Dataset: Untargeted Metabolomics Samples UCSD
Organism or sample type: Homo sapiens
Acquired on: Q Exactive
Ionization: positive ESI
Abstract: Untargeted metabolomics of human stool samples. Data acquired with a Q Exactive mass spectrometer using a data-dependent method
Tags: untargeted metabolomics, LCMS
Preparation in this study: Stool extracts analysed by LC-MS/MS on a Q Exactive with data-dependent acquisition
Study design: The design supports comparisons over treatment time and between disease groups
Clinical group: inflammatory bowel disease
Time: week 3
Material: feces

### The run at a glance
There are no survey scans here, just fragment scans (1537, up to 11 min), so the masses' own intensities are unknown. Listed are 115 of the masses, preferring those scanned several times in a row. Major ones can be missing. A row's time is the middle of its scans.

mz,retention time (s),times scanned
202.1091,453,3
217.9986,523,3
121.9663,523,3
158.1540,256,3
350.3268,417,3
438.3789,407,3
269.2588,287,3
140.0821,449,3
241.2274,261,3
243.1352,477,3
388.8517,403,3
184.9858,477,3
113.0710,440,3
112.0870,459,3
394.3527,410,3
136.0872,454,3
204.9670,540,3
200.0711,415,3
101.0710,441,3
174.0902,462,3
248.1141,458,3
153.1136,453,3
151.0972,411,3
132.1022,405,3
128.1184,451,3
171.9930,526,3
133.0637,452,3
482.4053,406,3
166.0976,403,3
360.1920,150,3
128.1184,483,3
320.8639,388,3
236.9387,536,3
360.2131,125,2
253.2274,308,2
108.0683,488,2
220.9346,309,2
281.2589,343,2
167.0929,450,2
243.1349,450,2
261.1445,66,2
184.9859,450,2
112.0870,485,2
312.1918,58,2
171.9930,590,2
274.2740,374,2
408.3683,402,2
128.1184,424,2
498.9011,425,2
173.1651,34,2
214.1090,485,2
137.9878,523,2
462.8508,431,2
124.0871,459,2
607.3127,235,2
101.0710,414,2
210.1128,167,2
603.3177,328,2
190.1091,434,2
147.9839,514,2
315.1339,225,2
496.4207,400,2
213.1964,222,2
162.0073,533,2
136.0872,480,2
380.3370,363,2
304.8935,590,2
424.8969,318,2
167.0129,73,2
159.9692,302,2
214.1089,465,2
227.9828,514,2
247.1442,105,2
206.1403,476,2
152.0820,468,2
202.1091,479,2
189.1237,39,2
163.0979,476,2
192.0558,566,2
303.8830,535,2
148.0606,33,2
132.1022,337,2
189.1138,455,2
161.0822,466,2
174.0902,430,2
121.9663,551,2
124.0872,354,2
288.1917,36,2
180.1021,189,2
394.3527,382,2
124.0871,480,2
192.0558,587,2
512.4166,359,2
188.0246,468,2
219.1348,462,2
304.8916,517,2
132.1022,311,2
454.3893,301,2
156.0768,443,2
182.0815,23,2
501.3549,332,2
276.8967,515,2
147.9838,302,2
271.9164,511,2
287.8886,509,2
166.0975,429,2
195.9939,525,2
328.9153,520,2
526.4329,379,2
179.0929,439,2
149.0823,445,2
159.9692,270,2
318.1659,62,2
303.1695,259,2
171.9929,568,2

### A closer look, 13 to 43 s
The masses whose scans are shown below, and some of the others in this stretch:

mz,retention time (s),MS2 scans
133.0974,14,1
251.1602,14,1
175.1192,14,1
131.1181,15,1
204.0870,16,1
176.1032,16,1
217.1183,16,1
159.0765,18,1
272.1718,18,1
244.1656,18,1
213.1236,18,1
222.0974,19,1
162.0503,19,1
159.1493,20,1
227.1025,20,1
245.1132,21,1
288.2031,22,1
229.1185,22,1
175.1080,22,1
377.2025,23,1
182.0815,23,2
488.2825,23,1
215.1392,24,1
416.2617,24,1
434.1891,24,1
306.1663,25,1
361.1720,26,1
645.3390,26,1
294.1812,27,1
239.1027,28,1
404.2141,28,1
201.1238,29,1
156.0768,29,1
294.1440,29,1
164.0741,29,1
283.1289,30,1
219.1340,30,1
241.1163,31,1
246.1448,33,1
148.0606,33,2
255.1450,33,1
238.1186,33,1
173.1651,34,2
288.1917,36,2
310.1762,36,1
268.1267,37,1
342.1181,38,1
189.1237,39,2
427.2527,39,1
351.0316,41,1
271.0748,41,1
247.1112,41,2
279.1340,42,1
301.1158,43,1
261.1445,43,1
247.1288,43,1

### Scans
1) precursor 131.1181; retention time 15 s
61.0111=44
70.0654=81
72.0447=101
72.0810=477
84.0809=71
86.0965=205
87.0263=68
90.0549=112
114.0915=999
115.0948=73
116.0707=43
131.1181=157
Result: Putatively N-acetylputrescine (C6H14N2O, [M+H]+): CC(=O)NCCCCN.
Peak assignments: m/z 72.0447 C3H6NO+ (loss of C3H9N) | m/z 72.0810 C4H10N+ (loss of C2H5NO) | m/z 84.0809 C5H10N+ (loss of CH5NO) | m/z 86.0965 C5H12N+ (loss of CH3NO) | m/z 114.0915 C6H12NO+ (loss of NH3) | m/z 131.1181 precursor

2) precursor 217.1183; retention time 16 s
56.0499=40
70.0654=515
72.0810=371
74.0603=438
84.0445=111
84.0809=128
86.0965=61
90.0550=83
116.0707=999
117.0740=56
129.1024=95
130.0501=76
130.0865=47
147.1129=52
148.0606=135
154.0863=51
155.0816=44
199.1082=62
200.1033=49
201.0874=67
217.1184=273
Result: Likely formula C9H16N2O4 ([M+H]+, ion C9H17N2O4+). (p = 0.98).
Peak assignments: m/z 56.0499 C3H6N+ (loss of C6H11NO4) | m/z 70.0654 C4H8N+ (loss of C5H9NO4) | m/z 72.0810 C4H10N+ (loss of C5H7NO4) | m/z 74.0603 C3H8NO+ (loss of C6H9NO3) | m/z 84.0445 C4H6NO+ (loss of C5H11NO3) | m/z 84.0809 C5H10N+ (loss of C4H7NO4) | m/z 86.0965 C5H12N+ (loss of C4H5NO4) | m/z 90.0550 C3H8NO2+ (loss of C6H9NO2) | m/z 116.0707 C5H10NO2+ (loss of C4H7NO2) | m/z 129.1024 C6H13N2O+ (loss of C3H4O3) | m/z 130.0501 C5H8NO3+ (loss of C4H9NO) | m/z 130.0865 C6H12NO2+ (loss of C3H5NO2) | m/z 147.1129 C6H15N2O2+ (loss of C3H2O2) | m/z 148.0606 C5H10NO4+ (loss of C4H7N) | m/z 154.0863 C8H12NO2+ (loss of CH5NO2) | m/z 155.0816 C7H11N2O2+ (loss of C2H6O2) | m/z 199.1082 C9H15N2O3+ (loss of H2O) | m/z 201.0874 C8H13N2O4+ (loss of CH4) | m/z 217.1184 precursor

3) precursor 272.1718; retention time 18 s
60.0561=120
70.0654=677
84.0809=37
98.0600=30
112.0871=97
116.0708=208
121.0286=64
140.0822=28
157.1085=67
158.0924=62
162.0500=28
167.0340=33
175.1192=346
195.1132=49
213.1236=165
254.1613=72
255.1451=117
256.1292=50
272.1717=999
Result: [M+H]+ of Prolylarginine (C11H21N5O3); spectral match. N=C(N)NCCCC(NC(=O)C1CCCN1)C(=O)O.
Peak assignments: m/z 70.0654 C4H8N+ pyrrolinium (proline/pyrrolidine immonium) | m/z 84.0809 C5H10N+ (loss of C6H12N4O3) | m/z 98.0600 C5H8NO+ (loss of C6H14N4O2) | m/z 112.0871 C5H10N3+ (loss of C6H12N2O3) | m/z 116.0708 C5H10NO2+ (loss of C6H12N4O) | m/z 140.0822 C6H10N3O+ (loss of C5H12N2O2) | m/z 157.1085 C6H13N4O+ (loss of C5H9NO2) | m/z 158.0924 C6H12N3O2+ (loss of C5H10N2O) | m/z 175.1192 C6H15N4O2+ (loss of C5H7NO) | m/z 195.1132 C10H15N2O2+ (loss of CH7N3O) | m/z 213.1236 C10H17N2O3+ (loss of CH5N3) | m/z 254.1613 C11H20N5O2+ (loss of H2O) | m/z 255.1451 C11H19N4O3+ (loss of NH3) | m/z 272.1717 precursor

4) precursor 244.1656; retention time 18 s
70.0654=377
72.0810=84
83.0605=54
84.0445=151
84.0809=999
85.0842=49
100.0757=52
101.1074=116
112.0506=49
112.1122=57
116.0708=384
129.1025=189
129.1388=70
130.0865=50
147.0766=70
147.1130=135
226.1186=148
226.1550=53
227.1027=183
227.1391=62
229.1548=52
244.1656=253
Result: Tentative: Lysylproline (C11H21N3O3, [M+H]+), NCCCCC(N)C(=O)N1CCCC1C(=O)O, or a close isomer.
Peak assignments: m/z 70.0654 C4H8N+ (loss of C7H14N2O3) | m/z 72.0810 C4H10N+ (loss of C7H12N2O3) | m/z 84.0445 C4H6NO+ (loss of C7H16N2O2) | m/z 84.0809 C5H10N+ (loss of C6H12N2O3) | m/z 100.0757 C5H10NO+ (loss of C6H12N2O2) | m/z 101.1074 C5H13N2+ (loss of C6H9NO3) | m/z 112.0506 C4H6N3O+ (loss of C7H16O2) | m/z 116.0708 C5H10NO2+ (loss of C6H12N2O) | m/z 129.1025 C6H13N2O+ (loss of C5H9NO2) | m/z 130.0865 C6H12NO2+ (loss of C5H10N2O) | m/z 147.1130 C6H15N2O2+ (loss of C5H7NO) | m/z 226.1550 C11H20N3O2+ (loss of H2O) | m/z 227.1391 C11H19N2O3+ (loss of NH3) | m/z 244.1656 precursor

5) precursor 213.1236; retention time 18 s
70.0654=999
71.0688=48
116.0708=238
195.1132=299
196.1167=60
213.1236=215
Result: Composition C10H17N2O3+; not identified further. (p = 1.00).
Peak assignments: m/z 70.0654 C4H8N+ (loss of C6H9NO3) | m/z 116.0708 C5H10NO2+ (loss of C5H7NO) | m/z 195.1132 C10H15N2O2+ (loss of H2O) | m/z 213.1236 precursor

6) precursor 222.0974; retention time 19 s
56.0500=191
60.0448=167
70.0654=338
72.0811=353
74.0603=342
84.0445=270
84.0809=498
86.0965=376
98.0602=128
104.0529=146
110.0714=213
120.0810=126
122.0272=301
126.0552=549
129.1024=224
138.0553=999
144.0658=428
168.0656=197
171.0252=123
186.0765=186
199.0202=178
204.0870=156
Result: Likely formula C8H15NO6 ([M+H]+, ion C8H16NO6+). (p = 0.95).
Possible structures for C8H15NO6 [M+H]+ (probability): N-Acetyl-D-Mannosamine, CC(=O)NC(C=O)C(O)C(O)C(O)CO, p=0.11 | N-acetylglucosamine, CC(=O)NC1C(O)OC(CO)C(O)C1O, p=0.06 | none of these, p=0.83
Peak assignments: m/z 56.0500 C3H6N+ (loss of C5H10O6) | m/z 60.0448 C2H6NO+ (loss of C6H10O5) | m/z 70.0654 C4H8N+ (loss of C4H8O6) | m/z 72.0811 C4H10N+ (loss of C4H6O6) | m/z 74.0603 C3H8NO+ (loss of C5H8O5) | m/z 84.0445 C4H6NO+ (loss of C4H10O5) | m/z 84.0809 C5H10N+ (loss of C3H6O6) | m/z 86.0965 C5H12N+ (loss of C3H4O6) | m/z 98.0602 C5H8NO+ (loss of C3H8O5) | m/z 126.0552 C6H8NO2+ | m/z 138.0553 C7H8NO2+ | m/z 144.0658 C6H10NO3+ (loss of C2H6O3) | m/z 168.0656 C8H10NO3+ (loss of 3 H2O) | m/z 186.0765 C8H12NO4+ (loss of 2 H2O) | m/z 204.0870 C8H14NO5+ (loss of H2O)

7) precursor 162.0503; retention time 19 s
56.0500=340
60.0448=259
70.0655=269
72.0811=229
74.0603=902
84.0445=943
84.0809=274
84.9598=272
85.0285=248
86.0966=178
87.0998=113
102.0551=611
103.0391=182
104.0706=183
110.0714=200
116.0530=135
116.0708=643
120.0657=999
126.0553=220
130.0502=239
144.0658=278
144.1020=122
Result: Fragments with one fitting formula: 84.0445 C4H6NO+, 60.0448 C2H6NO+. Commonly read as 84.0445 (glutamate or glutamine fragment), though other structures fit. Formula: undetermined. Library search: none.

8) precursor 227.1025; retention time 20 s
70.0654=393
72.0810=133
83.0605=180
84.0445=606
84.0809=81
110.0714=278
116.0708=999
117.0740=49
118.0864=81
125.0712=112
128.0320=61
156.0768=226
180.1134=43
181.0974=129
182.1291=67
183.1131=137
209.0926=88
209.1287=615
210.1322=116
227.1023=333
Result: Composition C10H15N2O4+; not identified further. (p = 1.00).
Peak assignments: m/z 70.0654 C4H8N+ (loss of C6H7NO4) | m/z 72.0810 C4H10N+ (loss of C6H5NO4) | m/z 83.0605 C4H7N2+ (loss of C6H8O4) | m/z 84.0445 C4H6NO+ (loss of C6H9NO3) | m/z 84.0809 C5H10N+ (loss of C5H5NO4) | m/z 116.0708 C5H10NO2+ (loss of C5H5NO2) | m/z 118.0864 C5H12NO2+ (loss of C5H3NO2) | m/z 125.0712 C6H9N2O+ (loss of C4H6O3) | m/z 181.0974 C9H13N2O2+ (loss of CH2O2) | m/z 183.1131 C9H15N2O2+ (loss of CO2) | m/z 209.0926 C10H13N2O3+ (loss of H2O) | m/z 227.1023 precursor

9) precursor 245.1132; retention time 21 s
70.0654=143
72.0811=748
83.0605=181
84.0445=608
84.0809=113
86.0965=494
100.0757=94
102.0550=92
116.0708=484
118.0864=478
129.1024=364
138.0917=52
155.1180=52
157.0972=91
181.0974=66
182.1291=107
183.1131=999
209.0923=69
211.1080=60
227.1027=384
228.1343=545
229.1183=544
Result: Likely formula C10H16N2O5 ([M+H]+, ion C10H17N2O5+). (p = 0.98).
Possible structures for C10H16N2O5 [M+H]+ (probability): Glu-Pro, NC(CCC(=O)O)C(=O)N1CCCC1C(=O)O, p=0.10 | none of these, p=0.90
Peak assignments: m/z 70.0654 C4H8N+ (loss of C6H9NO5) | m/z 72.0811 C4H10N+ (loss of C6H7NO5) | m/z 83.0605 C4H7N2+ (loss of C6H10O5) | m/z 84.0445 C4H6NO+ (loss of C6H11NO4) | m/z 84.0809 C5H10N+ (loss of C5H7NO5) | m/z 86.0965 C5H12N+ (loss of C5H5NO5) | m/z 100.0757 C5H10NO+ (loss of C5H7NO4) | m/z 102.0550 C4H8NO2+ (loss of C6H9NO3) | m/z 116.0708 C5H10NO2+ (loss of C5H7NO3) | m/z 118.0864 C5H12NO2+ (loss of C5H5NO3) | m/z 129.1024 C6H13N2O+ (loss of C4H4O4) | m/z 138.0917 C8H12NO+ (loss of C2H5NO4) | m/z 155.1180 C8H15N2O+ (loss of C2H2O4) | m/z 157.0972 C7H13N2O2+ (loss of C3H4O3) | m/z 181.0974 C9H13N2O2+ (loss of CH2O2 + H2O) | m/z 183.1131 C9H15N2O2+ (loss of CH2O3) | m/z 209.0923 C10H13N2O3+ (loss of 2 H2O) | m/z 227.1027 C10H15N2O4+ (loss of H2O)

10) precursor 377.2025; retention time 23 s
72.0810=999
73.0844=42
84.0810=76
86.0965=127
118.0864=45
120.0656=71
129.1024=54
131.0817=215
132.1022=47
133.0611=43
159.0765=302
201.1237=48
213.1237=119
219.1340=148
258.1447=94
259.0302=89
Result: Likely formula C15H28N4O7 ([M+H]+, ion C15H29N4O7+). (p = 0.95).
Possible structures for C15H28N4O7 [M+H]+ (probability): CC(NC(=O)C(N)CO)C(=O)NC(C(=O)NC(C(=O)O)C(C)O)C(C)C (in silico), p=0.15 | none of these, p=0.85
Peak assignments: m/z 72.0810 C4H10N+ | m/z 84.0810 C5H10N+ | m/z 86.0965 C5H12N+ | m/z 118.0864 C5H12NO2+ | m/z 120.0656 C4H10NO3+ | m/z 129.1024 C6H13N2O+ | m/z 131.0817 C5H11N2O2+ | m/z 132.1022 C6H14NO2+ | m/z 133.0611 C4H9N2O3+ | m/z 159.0765 C6H11N2O3+ | m/z 201.1237 C9H17N2O3+ (loss of C6H12N2O4) | m/z 213.1237 C10H17N2O3+ (loss of C5H12N2O4) | m/z 219.1340 C9H19N2O4+ (loss of C6H10N2O3) | m/z 258.1447 C11H20N3O4+ (loss of C4H9NO3)

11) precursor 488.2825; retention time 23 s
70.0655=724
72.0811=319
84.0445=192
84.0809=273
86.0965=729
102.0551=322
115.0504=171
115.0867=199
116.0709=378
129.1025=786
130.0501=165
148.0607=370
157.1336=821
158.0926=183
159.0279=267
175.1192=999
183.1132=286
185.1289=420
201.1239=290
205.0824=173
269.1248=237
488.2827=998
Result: Likely formula C20H37N7O7 ([M+H]+, ion C20H38N7O7+). (p = 0.93).
Peak assignments: m/z 70.0655 C4H8N+ | m/z 72.0811 C4H10N+ | m/z 84.0445 C4H6NO+ | m/z 84.0809 C5H10N+ | m/z 86.0965 C5H12N+ | m/z 102.0551 C4H8NO2+ | m/z 115.0504 C4H7N2O2+ | m/z 115.0867 C5H11N2O+ | m/z 116.0709 C5H10NO2+ | m/z 129.1025 C6H13N2O+ | m/z 130.0501 C5H8NO3+ | m/z 148.0607 C5H10NO4+ | m/z 157.1336 C8H17N2O+ | m/z 158.0926 C6H12N3O2+ | m/z 159.0279 C4H5N3O4+• | m/z 175.1192 C6H15N4O2+ | m/z 183.1132 C9H15N2O2+ | m/z 185.1289 C9H17N2O2+ | m/z 201.1239 C9H17N2O3+ | m/z 205.0824 C7H13N2O5+ | m/z 269.1248 C11H17N4O4+ | m/z 488.2827 precursor

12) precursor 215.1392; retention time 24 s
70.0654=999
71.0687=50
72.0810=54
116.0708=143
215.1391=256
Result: Putatively H-Pro-Val-OH (C10H18N2O3, [M+H]+): N(C(=O)C1CCCN1)C(C(=O)O)C(C)C.
Peak assignments: m/z 70.0654 C4H8N+ pyrrolinium (proline/pyrrolidine immonium) | m/z 72.0810 C4H10N+ valine immonium | m/z 116.0708 C5H10NO2+ (loss of C5H9NO) | m/z 215.1391 precursor

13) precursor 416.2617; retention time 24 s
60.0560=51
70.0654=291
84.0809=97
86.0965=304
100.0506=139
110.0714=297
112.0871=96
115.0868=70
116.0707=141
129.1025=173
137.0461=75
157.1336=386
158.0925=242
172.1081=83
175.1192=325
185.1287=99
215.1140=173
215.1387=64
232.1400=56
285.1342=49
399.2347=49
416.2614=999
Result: Neutral losses: NH3 to 399.2347. Fragments with one fitting formula: 172.1081 C7H14N3O2+, 158.0925 C6H12N3O2+, 157.1336 C8H17N2O+, 137.0461 C5H5N4O+, 129.1025 C6H13N2O+, 116.0707 C5H10NO2+, 115.0868 C5H11N2O+, 112.0871 C5H10N3+, 110.0714 C5H8N3+, 100.0506 C3H6N3O+, 86.0965 C5H12N+, 84.0809 C5H10N+, 70.0654 C4H8N+. Commonly read as 110.0714 (histidine immonium), 86.0965 (leucine or isoleucine immonium), 84.0809 (lysine or pipecolate immonium), though other structures fit. Formula candidates: C17H34N7O5+, score 0.35. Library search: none.

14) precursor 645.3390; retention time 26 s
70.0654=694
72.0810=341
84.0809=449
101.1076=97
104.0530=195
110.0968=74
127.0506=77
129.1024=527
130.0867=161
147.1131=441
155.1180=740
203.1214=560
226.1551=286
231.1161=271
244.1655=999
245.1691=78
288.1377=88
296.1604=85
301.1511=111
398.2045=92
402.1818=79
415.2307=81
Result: Fragments with one fitting formula: 155.1180 C8H15N2O+, 147.1131 C6H15N2O2+, 130.0867 C6H12NO2+, 129.1024 C6H13N2O+, 127.0506 C5H7N2O2+, 110.0968 C7H12N+, 101.1076 C5H13N2+, 84.0809 C5H10N+, 72.0810 C4H10N+, 70.0654 C4H8N+. Commonly read as 84.0809 (lysine or pipecolate immonium), 70.0654 (proline immonium), though other structures fit. Formula: undetermined. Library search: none.

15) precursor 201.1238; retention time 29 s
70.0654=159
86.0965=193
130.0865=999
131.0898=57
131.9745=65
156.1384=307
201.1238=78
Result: Composition C9H17N2O3+; not identified further. (p = 0.99). Class: Carboxylic acids and derivatives.
Peak assignments: m/z 70.0654 C4H8N+ (loss of C5H9NO3) | m/z 86.0965 C5H12N+ (loss of C4H5NO3) | m/z 130.0865 C6H12NO2+ (loss of C3H5NO) | m/z 201.1238 precursor

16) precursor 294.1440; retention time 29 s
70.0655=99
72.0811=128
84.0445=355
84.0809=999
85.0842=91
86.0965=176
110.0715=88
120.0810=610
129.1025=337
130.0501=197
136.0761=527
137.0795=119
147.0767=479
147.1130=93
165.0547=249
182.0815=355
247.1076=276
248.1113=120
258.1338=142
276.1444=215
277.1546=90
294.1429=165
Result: [M+H]+ of C14H19N3O4; probably Phe-Gln, NC(=O)CCC(NC(=O)C(N)Cc1ccccc1)C(=O)O or a near isomer. (p = 0.78). Class: Carboxylic acids and derivatives.
Possible structures for C14H19N3O4 [M+H]+ (probability): Phe-Gln, NC(=O)CCC(NC(=O)C(N)Cc1ccccc1)C(=O)O, p=0.39 | none of these, p=0.61
Peak assignments: m/z 70.0655 C4H8N+ | m/z 72.0811 C4H10N+ | m/z 84.0445 C4H6NO+ | m/z 84.0809 C5H10N+ | m/z 86.0965 C5H12N+ | m/z 110.0715 C5H8N3+ (loss of C9H12O4) | m/z 120.0810 C8H10N+ (loss of C6H10N2O4) | m/z 129.1025 C6H13N2O+ (loss of C8H7NO3) | m/z 130.0501 C5H8NO3+ (loss of C9H12N2O) | m/z 136.0761 C8H10NO+ (loss of C6H10N2O3) | m/z 147.0767 C5H11N2O3+ (loss of C9H9NO) | m/z 147.1130 C6H15N2O2+ (loss of C8H5NO2) | m/z 165.0547 C9H9O3+ (loss of C5H11N3O) | m/z 182.0815 C9H12NO3+ (loss of C5H8N2O) | m/z 247.1076 C13H15N2O3+ (loss of CH5NO) | m/z 294.1429 precursor

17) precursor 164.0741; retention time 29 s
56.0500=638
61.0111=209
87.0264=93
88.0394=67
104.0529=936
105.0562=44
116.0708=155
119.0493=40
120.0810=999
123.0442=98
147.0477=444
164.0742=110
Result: Composition C6H14NO2S+; not identified further. (p = 1.00).
Peak assignments: m/z 56.0500 C3H6N+ (loss of C3H8O2S) | m/z 61.0111 C2H5S+ (loss of C4H9NO2) | m/z 87.0264 C4H7S+ (loss of C2H7NO2) | m/z 88.0394 C3H6NO2+ (loss of C3H8S) | m/z 104.0529 C4H10NS+ (loss of C2H4O2) | m/z 116.0708 C5H10NO2+ (loss of CH4S) | m/z 147.0477 C6H11O2S+ (loss of NH3) | m/z 164.0742 precursor

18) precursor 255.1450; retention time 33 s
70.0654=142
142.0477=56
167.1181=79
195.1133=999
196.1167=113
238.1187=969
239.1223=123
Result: Likely formula C11H18N4O3 ([M+H]+, ion C11H19N4O3+). (p = 0.80).
Possible structures for C11H18N4O3 [M+H]+ (probability): NC(=O)NCCCC1NC(=O)C2CCCN2C1=O (in silico), p=0.20 | none of these, p=0.80
Peak assignments: m/z 70.0654 C4H8N+ (loss of C7H11N3O3) | m/z 167.1181 C9H15N2O+ (loss of C2H4N2O2) | m/z 195.1133 C10H15N2O2+ (loss of CH4N2O) | m/z 238.1187 C11H16N3O3+ (loss of NH3)

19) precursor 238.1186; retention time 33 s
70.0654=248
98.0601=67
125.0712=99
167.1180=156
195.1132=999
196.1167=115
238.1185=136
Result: Appears at about the same time as scan 18, and together they fit one molecule, C11H18N4O3, as [M+H]+ there and [M+H-NH3]+ here. So this ion is probably C11H16N3O3+.
Peak assignments: m/z 70.0654 C4H8N+ (loss of C7H8N2O3) | m/z 98.0601 C5H8NO+ (loss of C6H8N2O2) | m/z 125.0712 C6H9N2O+ (loss of C5H7NO2) | m/z 167.1180 C9H15N2O+ (loss of C2HNO2) | m/z 195.1132 C10H15N2O2+ (loss of HNCO) | m/z 238.1185 precursor

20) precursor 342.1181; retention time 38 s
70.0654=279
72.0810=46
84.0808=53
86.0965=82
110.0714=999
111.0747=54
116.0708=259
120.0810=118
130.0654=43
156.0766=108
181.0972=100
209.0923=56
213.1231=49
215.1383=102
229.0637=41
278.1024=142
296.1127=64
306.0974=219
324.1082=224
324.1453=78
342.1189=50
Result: Likely formula C15H19NO8 ([M+H]+, ion C15H20NO8+). (p = 0.88). Class: Carboxylic acids and derivatives.
Possible structures for C15H19NO8 [M+H]+ (probability): O=C(O)C(Cc1ccccc1)NC(=O)C1OC(O)C(O)C(O)C1O (in silico), p=0.13 | none of these, p=0.87
Peak assignments: m/z 70.0654 C4H8N+ | m/z 72.0810 C4H10N+ | m/z 84.0808 C5H10N+ | m/z 86.0965 C5H12N+ | m/z 116.0708 C5H10NO2+ | m/z 120.0810 C8H10N+ | m/z 130.0654 C9H8N+ | m/z 278.1024 C14H16NO5+ (loss of CH2O2 + H2O) | m/z 296.1127 C14H18NO6+ (loss of CH2O2) | m/z 306.0974 C15H16NO6+ (loss of 2 H2O) | m/z 324.1082 C15H18NO7+ (loss of H2O) | m/z 342.1189 precursor

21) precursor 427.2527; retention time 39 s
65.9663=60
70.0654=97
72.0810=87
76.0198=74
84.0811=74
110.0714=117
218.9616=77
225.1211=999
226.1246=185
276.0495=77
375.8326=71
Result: Composition C18H36N4NaO6+; not identified further. This ion alone may not settle the call. (p = 0.91).
Peak assignments: m/z 70.0654 C4H8N+ | m/z 72.0810 C4H10N+ | m/z 84.0811 C5H10N+ | m/z 110.0714 C5H8N3+ | m/z 225.1211 C9H18N2NaO3+

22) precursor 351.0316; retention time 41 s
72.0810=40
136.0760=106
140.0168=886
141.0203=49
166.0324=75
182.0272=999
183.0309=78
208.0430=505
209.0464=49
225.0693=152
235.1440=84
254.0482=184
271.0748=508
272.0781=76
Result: Likely formula C11H14N2O7S2 ([M+H]+, ion C11H15N2O7S2+). (p = 0.98). Class: Carboxylic acids and derivatives.
Possible structures for C11H14N2O7S2 [M+H]+ (probability): CC(=O)Nc1ccc(OS(=O)(=O)O)c(SCC(N)C(=O)O)c1 (in silico), p=0.20 | none of these, p=0.80
Peak assignments: m/z 72.0810 C4H10N+ | m/z 136.0760 C8H10NO+ | m/z 140.0168 C6H6NOS+ | m/z 166.0324 C8H8NOS+ (loss of C3H7NO6S) | m/z 182.0272 C8H8NO2S+ (loss of C3H7NO5S) | m/z 208.0430 C10H10NO2S+ (loss of CH5NO5S) | m/z 225.0693 C10H13N2O2S+ (loss of CH2O5S) | m/z 254.0482 C11H12NO4S+ (loss of H3NO3S) | m/z 271.0748 C11H15N2O4S+ (loss of SO3)

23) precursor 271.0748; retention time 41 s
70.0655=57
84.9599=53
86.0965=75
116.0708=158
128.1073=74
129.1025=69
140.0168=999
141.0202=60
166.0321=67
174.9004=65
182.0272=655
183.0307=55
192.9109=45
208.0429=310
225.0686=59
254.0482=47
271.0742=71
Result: Composition C11H15N2O4S+; not identified further. (p = 1.00).
Peak assignments: m/z 70.0655 C4H8N+ | m/z 86.0965 C5H12N+ (loss of C6H3NO4S) | m/z 116.0708 C5H10NO2+ (loss of C6H5NO2S) | m/z 140.0168 C6H6NOS+ (loss of C5H9NO3) | m/z 166.0321 C8H8NOS+ (loss of C3H7NO3) | m/z 182.0272 C8H8NO2S+ (loss of C3H7NO2) | m/z 208.0429 C10H10NO2S+ (loss of CH5NO2) | m/z 225.0686 C10H13N2O2S+ (loss of CH2O2) | m/z 254.0482 C11H12NO4S+ (loss of NH3) | m/z 271.0742 precursor

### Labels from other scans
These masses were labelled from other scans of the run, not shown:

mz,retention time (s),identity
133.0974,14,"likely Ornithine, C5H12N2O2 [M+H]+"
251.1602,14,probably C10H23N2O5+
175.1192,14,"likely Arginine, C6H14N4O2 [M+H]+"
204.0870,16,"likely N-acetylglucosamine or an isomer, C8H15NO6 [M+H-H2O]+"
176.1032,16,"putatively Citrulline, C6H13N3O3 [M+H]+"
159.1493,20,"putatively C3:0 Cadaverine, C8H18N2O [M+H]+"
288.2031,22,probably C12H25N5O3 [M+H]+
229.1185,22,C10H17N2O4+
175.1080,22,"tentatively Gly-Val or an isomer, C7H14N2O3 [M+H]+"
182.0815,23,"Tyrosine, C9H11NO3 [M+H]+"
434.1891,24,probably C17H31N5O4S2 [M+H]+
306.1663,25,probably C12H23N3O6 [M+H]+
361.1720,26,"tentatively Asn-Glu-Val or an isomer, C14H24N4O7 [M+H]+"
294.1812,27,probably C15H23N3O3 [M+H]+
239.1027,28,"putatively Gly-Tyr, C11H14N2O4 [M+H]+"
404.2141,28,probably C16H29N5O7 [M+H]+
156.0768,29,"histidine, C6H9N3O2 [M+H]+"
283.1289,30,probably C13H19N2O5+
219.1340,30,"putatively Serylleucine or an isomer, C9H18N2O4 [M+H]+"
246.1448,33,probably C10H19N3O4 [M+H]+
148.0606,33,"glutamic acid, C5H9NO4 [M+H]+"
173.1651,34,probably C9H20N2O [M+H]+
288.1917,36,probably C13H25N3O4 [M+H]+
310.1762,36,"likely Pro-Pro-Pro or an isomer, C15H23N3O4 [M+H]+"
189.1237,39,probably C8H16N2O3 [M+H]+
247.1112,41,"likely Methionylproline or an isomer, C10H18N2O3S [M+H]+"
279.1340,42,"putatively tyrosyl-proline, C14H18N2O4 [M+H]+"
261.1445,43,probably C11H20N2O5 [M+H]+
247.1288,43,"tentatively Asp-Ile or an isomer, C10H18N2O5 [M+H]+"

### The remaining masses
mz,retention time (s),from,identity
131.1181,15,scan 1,"putatively N-acetylputrescine, C6H14N2O [M+H]+"
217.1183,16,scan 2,probably C9H16N2O4 [M+H]+
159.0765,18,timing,probably [M+H-NH3]+ of the molecule that gives 176.1032 (putatively Citrulline)
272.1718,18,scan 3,"putatively Prolylarginine, C11H21N5O3 [M+H]+"
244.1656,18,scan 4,"tentatively Lysylproline or an isomer, C11H21N3O3 [M+H]+"
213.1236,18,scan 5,C10H17N2O3+
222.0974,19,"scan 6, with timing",probably [M+H]+ of the molecule that gives 204.0870 (likely N-acetylglucosamine or an isomer)
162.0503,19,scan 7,no label
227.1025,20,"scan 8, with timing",probably [M+H-H2O]+ of the molecule that gives 245.1132 (C10H16N2O5)
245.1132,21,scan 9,probably C10H16N2O5 [M+H]+
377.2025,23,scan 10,probably C15H28N4O7 [M+H]+
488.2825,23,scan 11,probably C20H37N7O7 [M+H]+
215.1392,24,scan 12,"putatively H-Pro-Val-OH, C10H18N2O3 [M+H]+"
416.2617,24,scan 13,no label
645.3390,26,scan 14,no label
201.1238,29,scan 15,C9H17N2O3+
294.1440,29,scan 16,"likely Phe-Gln or an isomer, C14H19N3O4 [M+H]+"
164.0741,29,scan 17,C6H14NO2S+
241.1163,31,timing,probably [M+Na]+ of the molecule that gives 219.1340 (putatively Serylleucine or an isomer)
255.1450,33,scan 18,probably C11H18N4O3 [M+H]+
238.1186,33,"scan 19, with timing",probably [M+H-NH3]+ of the molecule that gives 255.1450 (C11H18N4O3)
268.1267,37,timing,probably [M+Na]+ of the molecule that gives 246.1448 (C10H19N3O4)
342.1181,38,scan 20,probably C15H19NO8 [M+H]+
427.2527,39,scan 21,probably C18H36N4NaO6+
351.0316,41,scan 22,probably C11H14N2O7S2 [M+H]+
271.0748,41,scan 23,C11H15N2O4S+
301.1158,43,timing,probably [M+Na]+ of the molecule that gives 279.1340 (putatively tyrosyl-proline)

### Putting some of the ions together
- At 16 s, 2 masses probably come from one molecule, likely N-acetylglucosamine or an isomer (C8H15NO6): 204.0870 [M+H-H2O]+ and 222.0974 [M+H]+.
- At 16 s, 2 masses probably come from one molecule, putatively Citrulline (C6H13N3O3): 176.1032 [M+H]+ and 159.0765 [M+H-NH3]+.
- At 21 s, 2 masses probably come from one molecule, C10H16N2O5: 245.1132 [M+H]+ and 227.1025 [M+H-H2O]+.
- At 30 s, 2 masses probably come from one molecule, putatively Serylleucine or an isomer (C9H18N2O4): 219.1340 [M+H]+ and 241.1163 [M+Na]+.
- At 33 s, 2 masses probably come from one molecule, C10H19N3O4: 246.1448 [M+H]+ and 268.1267 [M+Na]+.
- At 33 s, 2 masses probably come from one molecule, C11H18N4O3: 255.1450 [M+H]+ and 238.1186 [M+H-NH3]+.
- At 42 s, 2 masses probably come from one molecule, putatively tyrosyl-proline (C14H18N2O4): 279.1340 [M+H]+ and 301.1158 [M+Na]+.